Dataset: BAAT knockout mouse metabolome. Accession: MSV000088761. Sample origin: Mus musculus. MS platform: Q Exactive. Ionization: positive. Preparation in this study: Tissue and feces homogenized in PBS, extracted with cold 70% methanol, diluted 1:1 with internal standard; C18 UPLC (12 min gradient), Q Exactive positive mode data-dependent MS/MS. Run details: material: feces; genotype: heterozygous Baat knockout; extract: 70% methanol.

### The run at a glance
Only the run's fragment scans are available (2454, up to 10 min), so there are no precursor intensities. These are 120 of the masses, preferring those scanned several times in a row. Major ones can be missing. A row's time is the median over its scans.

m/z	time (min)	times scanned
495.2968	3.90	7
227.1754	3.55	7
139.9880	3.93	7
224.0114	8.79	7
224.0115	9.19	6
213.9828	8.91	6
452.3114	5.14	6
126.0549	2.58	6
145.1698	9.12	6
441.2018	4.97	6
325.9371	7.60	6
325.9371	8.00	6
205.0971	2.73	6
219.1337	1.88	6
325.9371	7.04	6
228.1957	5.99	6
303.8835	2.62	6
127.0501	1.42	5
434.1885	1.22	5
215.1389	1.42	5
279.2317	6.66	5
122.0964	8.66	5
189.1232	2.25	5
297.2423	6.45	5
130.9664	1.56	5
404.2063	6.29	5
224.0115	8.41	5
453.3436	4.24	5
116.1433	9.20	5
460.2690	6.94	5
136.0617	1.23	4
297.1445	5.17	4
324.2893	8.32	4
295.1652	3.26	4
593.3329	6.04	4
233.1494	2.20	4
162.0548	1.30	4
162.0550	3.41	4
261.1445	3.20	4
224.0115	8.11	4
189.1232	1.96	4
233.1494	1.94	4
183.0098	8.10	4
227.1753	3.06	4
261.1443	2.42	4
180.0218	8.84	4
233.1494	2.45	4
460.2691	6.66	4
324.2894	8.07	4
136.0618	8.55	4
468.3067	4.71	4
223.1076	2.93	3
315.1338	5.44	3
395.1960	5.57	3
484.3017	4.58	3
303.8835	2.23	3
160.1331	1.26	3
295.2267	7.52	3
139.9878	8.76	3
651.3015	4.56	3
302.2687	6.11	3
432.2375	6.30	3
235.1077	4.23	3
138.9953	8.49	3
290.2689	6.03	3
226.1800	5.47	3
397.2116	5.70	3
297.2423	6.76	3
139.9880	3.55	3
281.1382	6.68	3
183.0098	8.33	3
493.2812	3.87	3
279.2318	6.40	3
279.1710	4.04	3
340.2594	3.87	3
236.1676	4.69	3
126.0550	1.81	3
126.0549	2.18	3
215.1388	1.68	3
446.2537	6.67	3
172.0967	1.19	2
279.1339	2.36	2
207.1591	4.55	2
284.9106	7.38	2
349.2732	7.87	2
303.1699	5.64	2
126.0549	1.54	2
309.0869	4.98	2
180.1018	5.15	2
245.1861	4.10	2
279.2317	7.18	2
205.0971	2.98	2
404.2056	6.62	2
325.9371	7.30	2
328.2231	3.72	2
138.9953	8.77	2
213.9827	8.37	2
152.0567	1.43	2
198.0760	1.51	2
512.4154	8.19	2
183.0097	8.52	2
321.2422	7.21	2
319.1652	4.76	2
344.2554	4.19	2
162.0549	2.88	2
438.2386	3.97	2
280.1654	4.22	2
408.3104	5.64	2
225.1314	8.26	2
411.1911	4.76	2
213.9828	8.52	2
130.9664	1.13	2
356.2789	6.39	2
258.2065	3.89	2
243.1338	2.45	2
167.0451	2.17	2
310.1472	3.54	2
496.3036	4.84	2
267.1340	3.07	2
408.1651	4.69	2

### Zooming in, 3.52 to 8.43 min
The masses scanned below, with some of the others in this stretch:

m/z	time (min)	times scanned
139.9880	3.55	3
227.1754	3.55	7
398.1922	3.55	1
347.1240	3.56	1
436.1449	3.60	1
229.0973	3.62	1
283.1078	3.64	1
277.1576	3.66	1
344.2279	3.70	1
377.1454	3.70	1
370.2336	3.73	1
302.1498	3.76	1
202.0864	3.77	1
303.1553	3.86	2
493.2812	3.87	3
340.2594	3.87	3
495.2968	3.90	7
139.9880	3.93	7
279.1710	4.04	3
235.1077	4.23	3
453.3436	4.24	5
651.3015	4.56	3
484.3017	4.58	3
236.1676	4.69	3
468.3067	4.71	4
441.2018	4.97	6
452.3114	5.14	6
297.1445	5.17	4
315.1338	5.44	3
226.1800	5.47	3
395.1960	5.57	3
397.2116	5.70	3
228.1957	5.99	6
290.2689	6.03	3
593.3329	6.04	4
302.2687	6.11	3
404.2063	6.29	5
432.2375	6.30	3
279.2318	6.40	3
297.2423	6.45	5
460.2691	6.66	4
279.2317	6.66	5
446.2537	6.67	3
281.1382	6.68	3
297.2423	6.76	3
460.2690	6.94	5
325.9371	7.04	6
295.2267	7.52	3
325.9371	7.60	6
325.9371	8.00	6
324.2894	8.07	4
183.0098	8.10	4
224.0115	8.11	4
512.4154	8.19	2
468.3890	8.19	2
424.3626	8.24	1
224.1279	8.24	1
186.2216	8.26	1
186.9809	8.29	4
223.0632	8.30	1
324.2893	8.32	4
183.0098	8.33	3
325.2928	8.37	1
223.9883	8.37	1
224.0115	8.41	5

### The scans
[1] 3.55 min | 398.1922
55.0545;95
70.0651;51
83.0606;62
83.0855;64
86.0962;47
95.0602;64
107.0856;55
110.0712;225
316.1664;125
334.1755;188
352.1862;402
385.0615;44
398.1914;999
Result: Ion formula probably C18H28N3O7+.

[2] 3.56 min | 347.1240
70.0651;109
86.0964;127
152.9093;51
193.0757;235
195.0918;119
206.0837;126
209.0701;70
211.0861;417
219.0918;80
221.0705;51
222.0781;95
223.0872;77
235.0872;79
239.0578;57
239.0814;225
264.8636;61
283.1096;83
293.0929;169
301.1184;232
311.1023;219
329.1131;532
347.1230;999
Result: C17H19N2O6+; most likely C17H18N2O6 as [M+H]+. No structure assigned.
Candidates for C17H18N2O6 [M+H]+, with the chance of each: O=C(O)c1cc2c([nH]c3ccccc32)c(C(O)CC(O)C(O)CO)n1 (in silico) 0.18 | not listed 0.82

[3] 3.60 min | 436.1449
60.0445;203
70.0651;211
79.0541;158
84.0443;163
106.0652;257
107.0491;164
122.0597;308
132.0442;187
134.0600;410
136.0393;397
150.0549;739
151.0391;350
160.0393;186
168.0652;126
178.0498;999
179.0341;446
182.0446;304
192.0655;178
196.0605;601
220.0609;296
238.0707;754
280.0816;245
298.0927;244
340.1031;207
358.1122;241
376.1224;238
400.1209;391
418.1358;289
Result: Composition C17H26NO12+; not identified further.

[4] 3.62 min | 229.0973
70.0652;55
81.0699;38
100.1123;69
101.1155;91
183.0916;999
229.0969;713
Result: C13H13N2O2+; most likely C13H12N2O2 as [M+H]+. No structure assigned.
Candidates for C13H12N2O2 [M+H]+, with the chance of each: CC1=NC(C(=O)O)Cc2c1[nH]c1ccccc21 0.18 | 1,4,5,10-tetrahydrophenazine-1-carboxylic acid, O=C(O)C1C=CCC2=C1Nc1ccccc1N2 0.04 | not listed 0.78

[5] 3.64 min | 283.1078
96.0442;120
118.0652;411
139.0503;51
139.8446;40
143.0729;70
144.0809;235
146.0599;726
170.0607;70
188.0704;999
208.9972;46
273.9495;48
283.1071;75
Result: Composition C16H15N2O3+; not identified further.
Candidates for C16H15N2O3 [M]+, with the chance of each: O=C(O)C(Cc1c[nH]c2ccccc12)[n+]1cccc(O)c1 (in silico) 0.23 | not listed 0.77

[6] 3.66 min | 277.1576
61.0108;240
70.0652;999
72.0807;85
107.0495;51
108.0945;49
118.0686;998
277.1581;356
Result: C12H25N2O3S+; most likely C12H24N2O3S as [M+H]+. No structure assigned. Class: Carboxylic acids and derivatives.

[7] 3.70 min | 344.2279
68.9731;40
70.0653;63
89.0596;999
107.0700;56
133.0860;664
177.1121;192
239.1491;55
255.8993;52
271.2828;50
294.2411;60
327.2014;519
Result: heptaethylene glycol, OCCOCCOCCOCCOCCOCCOCCO; C14H30O8, [M+NH4]+. No standard was run. Class: Organooxygen compounds.
Candidates for C14H30O8 [M+NH4]+, with the chance of each: heptaethylene glycol, OCCOCCOCCOCCOCCOCCOCCO 0.95 | not listed 0.05

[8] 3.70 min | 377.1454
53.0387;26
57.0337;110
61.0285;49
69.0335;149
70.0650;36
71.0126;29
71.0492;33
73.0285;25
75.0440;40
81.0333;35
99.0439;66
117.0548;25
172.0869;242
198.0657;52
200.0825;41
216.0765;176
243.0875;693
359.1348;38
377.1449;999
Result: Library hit: Riboflavin; C17H20N4O6; [M+H]+; Cc1cc2nc3c(=O)[nH]c(=O)nc-3n(CC(O)C(O)C(O)CO)c2cc1C. Class: Organoheterocyclic compounds / Pteridines and derivatives.

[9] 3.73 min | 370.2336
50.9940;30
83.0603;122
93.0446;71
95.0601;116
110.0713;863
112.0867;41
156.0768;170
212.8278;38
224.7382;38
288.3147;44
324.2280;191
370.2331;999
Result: Ion formula probably C18H32N3O5+. Class: Carboxylic acids and derivatives.

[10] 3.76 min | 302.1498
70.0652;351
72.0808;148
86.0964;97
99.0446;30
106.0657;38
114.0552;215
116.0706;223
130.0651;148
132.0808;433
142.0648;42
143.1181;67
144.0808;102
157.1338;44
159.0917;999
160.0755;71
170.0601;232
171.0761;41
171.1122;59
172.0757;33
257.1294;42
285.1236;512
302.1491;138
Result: [M+H]+ of C16H19N3O3. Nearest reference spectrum trp-pro, O=C(C(N)Cc1c[nH]c2ccccc12)N1CCCC1C(=O)O; the fit is partial, so an isomer is as likely. Compound class: Organic acids and derivatives > Carboxylic acids and derivatives.

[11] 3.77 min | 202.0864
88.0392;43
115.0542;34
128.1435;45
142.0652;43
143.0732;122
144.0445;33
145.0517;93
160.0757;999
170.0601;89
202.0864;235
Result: Composition C12H12NO2+; not identified further. Class: Indoles and derivatives.

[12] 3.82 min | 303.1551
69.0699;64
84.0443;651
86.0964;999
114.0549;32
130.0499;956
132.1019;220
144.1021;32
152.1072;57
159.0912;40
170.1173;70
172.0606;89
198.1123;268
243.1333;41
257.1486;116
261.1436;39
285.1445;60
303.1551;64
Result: C13H23N2O6+; most likely C13H22N2O6 as [M+H]+. No structure assigned. Class: Carboxylic acids and derivatives.
Candidates for C13H22N2O6 [M+H]+, with the chance of each: CC(=O)NC(CCC(=O)NC(CC(C)C)C(=O)O)C(=O)O (in silico) 0.19 | not listed 0.81

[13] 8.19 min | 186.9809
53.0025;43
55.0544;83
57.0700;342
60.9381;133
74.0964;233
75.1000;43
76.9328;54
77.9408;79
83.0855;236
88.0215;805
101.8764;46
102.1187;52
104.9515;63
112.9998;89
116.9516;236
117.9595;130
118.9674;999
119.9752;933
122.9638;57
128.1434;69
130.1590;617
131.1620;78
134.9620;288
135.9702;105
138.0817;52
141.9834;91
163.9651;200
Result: Likely inorganic or metal-containing ion.

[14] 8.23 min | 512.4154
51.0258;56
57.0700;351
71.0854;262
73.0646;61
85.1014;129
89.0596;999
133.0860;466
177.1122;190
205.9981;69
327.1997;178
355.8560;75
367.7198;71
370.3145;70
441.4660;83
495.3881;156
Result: Tentatively Dodecylheptaglycol, CCCCCCCCCCCCOCCOCCOCCOCCOCCOCCOCCO or a related isomer (C26H54O8, [M+NH4]+). Class: Organooxygen compounds.

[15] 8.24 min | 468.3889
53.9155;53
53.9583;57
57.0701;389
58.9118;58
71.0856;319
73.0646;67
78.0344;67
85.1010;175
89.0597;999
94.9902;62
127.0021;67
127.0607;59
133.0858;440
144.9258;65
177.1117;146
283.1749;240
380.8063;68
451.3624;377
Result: Tentatively Hexaethylene glycol monododecyl ether, CCCCCCCCCCCCOCCOCCOCCOCCOCCOCCO or a related isomer (C24H50O7, [M+NH4]+). Class: Organooxygen compounds.

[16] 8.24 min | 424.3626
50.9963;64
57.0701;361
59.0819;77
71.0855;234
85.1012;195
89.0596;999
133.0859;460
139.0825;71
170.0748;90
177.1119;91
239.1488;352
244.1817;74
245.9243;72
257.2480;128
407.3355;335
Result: Tentatively Laureth-5, CCCCCCCCCCCCOCCOCCOCCOCCOCCO or a related isomer (C22H46O6, [M+NH4]+). Class: Organooxygen compounds.

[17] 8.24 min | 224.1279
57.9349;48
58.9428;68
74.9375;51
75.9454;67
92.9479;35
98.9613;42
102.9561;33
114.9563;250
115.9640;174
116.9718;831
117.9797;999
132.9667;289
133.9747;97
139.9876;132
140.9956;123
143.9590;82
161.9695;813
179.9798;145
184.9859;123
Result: Likely inorganic or metal-containing ion.

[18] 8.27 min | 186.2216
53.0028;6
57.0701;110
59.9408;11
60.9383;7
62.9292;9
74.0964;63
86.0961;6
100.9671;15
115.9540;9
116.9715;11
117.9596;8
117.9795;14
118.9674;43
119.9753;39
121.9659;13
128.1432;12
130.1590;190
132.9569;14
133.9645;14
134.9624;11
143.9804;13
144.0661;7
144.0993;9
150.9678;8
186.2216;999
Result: Composition C12H28N+; not identified further. Class: Organonitrogen compounds. A better scan would help confirm this.

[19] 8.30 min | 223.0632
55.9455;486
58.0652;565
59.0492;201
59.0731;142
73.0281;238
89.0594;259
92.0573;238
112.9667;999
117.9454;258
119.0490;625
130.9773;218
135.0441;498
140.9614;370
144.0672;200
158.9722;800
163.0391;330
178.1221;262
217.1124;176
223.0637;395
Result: Small ions: 89.0594 C4H9O2+, 73.0281 C3H5O2+, 59.0492 C3H7O+, 58.0652 C3H8N+.

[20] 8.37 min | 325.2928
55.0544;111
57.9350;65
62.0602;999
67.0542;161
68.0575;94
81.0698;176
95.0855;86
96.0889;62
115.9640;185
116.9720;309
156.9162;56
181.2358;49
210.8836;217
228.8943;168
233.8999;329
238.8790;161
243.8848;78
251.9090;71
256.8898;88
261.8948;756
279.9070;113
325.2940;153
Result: Composition C20H38NO2+; not identified further. What was isolated is the M+1 isotope of that ion.

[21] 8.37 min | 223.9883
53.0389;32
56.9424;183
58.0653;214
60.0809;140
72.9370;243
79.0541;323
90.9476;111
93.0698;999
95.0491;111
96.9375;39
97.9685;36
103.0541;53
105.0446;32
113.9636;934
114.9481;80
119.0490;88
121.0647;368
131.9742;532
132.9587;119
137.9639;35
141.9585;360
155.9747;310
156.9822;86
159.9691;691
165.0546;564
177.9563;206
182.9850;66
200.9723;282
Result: Likely inorganic or metal-containing ion.

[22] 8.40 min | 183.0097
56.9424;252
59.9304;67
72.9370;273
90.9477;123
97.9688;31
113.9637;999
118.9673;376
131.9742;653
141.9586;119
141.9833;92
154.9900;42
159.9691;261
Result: Likely inorganic or metal-containing ion.

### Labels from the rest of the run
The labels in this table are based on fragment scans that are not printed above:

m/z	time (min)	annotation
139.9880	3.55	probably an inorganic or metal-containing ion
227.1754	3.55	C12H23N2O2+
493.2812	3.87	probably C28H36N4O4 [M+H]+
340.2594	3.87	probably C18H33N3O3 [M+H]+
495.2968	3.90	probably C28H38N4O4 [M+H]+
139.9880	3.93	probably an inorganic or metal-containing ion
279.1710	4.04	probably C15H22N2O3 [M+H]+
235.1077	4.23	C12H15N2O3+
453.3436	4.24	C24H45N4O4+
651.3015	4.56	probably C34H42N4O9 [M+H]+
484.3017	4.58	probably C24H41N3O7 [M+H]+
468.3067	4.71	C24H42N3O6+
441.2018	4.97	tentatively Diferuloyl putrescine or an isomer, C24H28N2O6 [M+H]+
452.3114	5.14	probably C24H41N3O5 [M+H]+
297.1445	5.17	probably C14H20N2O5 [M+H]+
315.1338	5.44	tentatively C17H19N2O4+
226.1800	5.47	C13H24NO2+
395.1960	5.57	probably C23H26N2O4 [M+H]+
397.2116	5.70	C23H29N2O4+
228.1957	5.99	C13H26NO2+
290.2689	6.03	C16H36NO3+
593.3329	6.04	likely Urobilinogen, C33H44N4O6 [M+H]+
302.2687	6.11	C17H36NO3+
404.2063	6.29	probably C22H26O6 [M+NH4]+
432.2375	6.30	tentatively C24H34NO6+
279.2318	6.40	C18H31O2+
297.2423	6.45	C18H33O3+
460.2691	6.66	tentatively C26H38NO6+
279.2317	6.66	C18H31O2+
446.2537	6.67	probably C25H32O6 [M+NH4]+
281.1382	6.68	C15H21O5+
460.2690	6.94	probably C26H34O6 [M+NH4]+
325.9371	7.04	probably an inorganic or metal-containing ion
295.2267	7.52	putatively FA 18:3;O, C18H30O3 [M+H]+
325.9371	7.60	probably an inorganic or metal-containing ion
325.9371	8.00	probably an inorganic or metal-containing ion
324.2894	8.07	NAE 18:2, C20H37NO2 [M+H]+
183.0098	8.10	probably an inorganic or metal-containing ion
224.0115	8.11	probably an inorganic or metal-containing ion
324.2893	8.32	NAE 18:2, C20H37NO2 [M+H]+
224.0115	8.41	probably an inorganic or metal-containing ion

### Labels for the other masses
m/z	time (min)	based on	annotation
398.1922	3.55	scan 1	tentatively C18H28N3O7+
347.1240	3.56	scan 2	probably C17H18N2O6 [M+H]+
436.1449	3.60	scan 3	C17H26NO12+
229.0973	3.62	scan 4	probably C13H12N2O2 [M+H]+
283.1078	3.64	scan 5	C16H15N2O3+
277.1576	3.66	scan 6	probably C12H24N2O3S [M+H]+
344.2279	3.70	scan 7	heptaethylene glycol, C14H30O8 [M+NH4]+, usually a lab contaminant
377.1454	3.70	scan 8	putatively Riboflavin, C17H20N4O6 [M+H]+
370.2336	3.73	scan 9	tentatively C18H32N3O5+
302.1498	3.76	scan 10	tentatively trp-pro or an isomer, C16H19N3O3 [M+H]+
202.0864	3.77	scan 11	C12H12NO2+
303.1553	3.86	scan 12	probably C13H22N2O6 [M+H]+
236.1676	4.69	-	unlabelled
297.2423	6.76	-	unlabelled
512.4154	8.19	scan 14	tentatively Dodecylheptaglycol or an isomer, C26H54O8 [M+NH4]+, usually a lab contaminant
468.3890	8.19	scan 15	tentatively Hexaethylene glycol monododecyl ether or an isomer, C24H50O7 [M+NH4]+, usually a lab contaminant
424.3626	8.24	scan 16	tentatively Laureth-5 or an isomer, C22H46O6 [M+NH4]+, usually a lab contaminant
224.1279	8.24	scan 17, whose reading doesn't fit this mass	unlabelled
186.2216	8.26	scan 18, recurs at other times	probably C12H28N+ (perhaps background, or a peak's tail)
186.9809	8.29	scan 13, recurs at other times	probably an inorganic or metal-containing ion (perhaps background, or a peak's tail)
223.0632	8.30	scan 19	unlabelled
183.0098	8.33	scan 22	probably an inorganic or metal-containing ion
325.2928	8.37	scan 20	perhaps an isotope peak of C20H38NO2+
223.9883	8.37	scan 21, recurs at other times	probably an inorganic or metal-containing ion (perhaps background, or a peak's tail)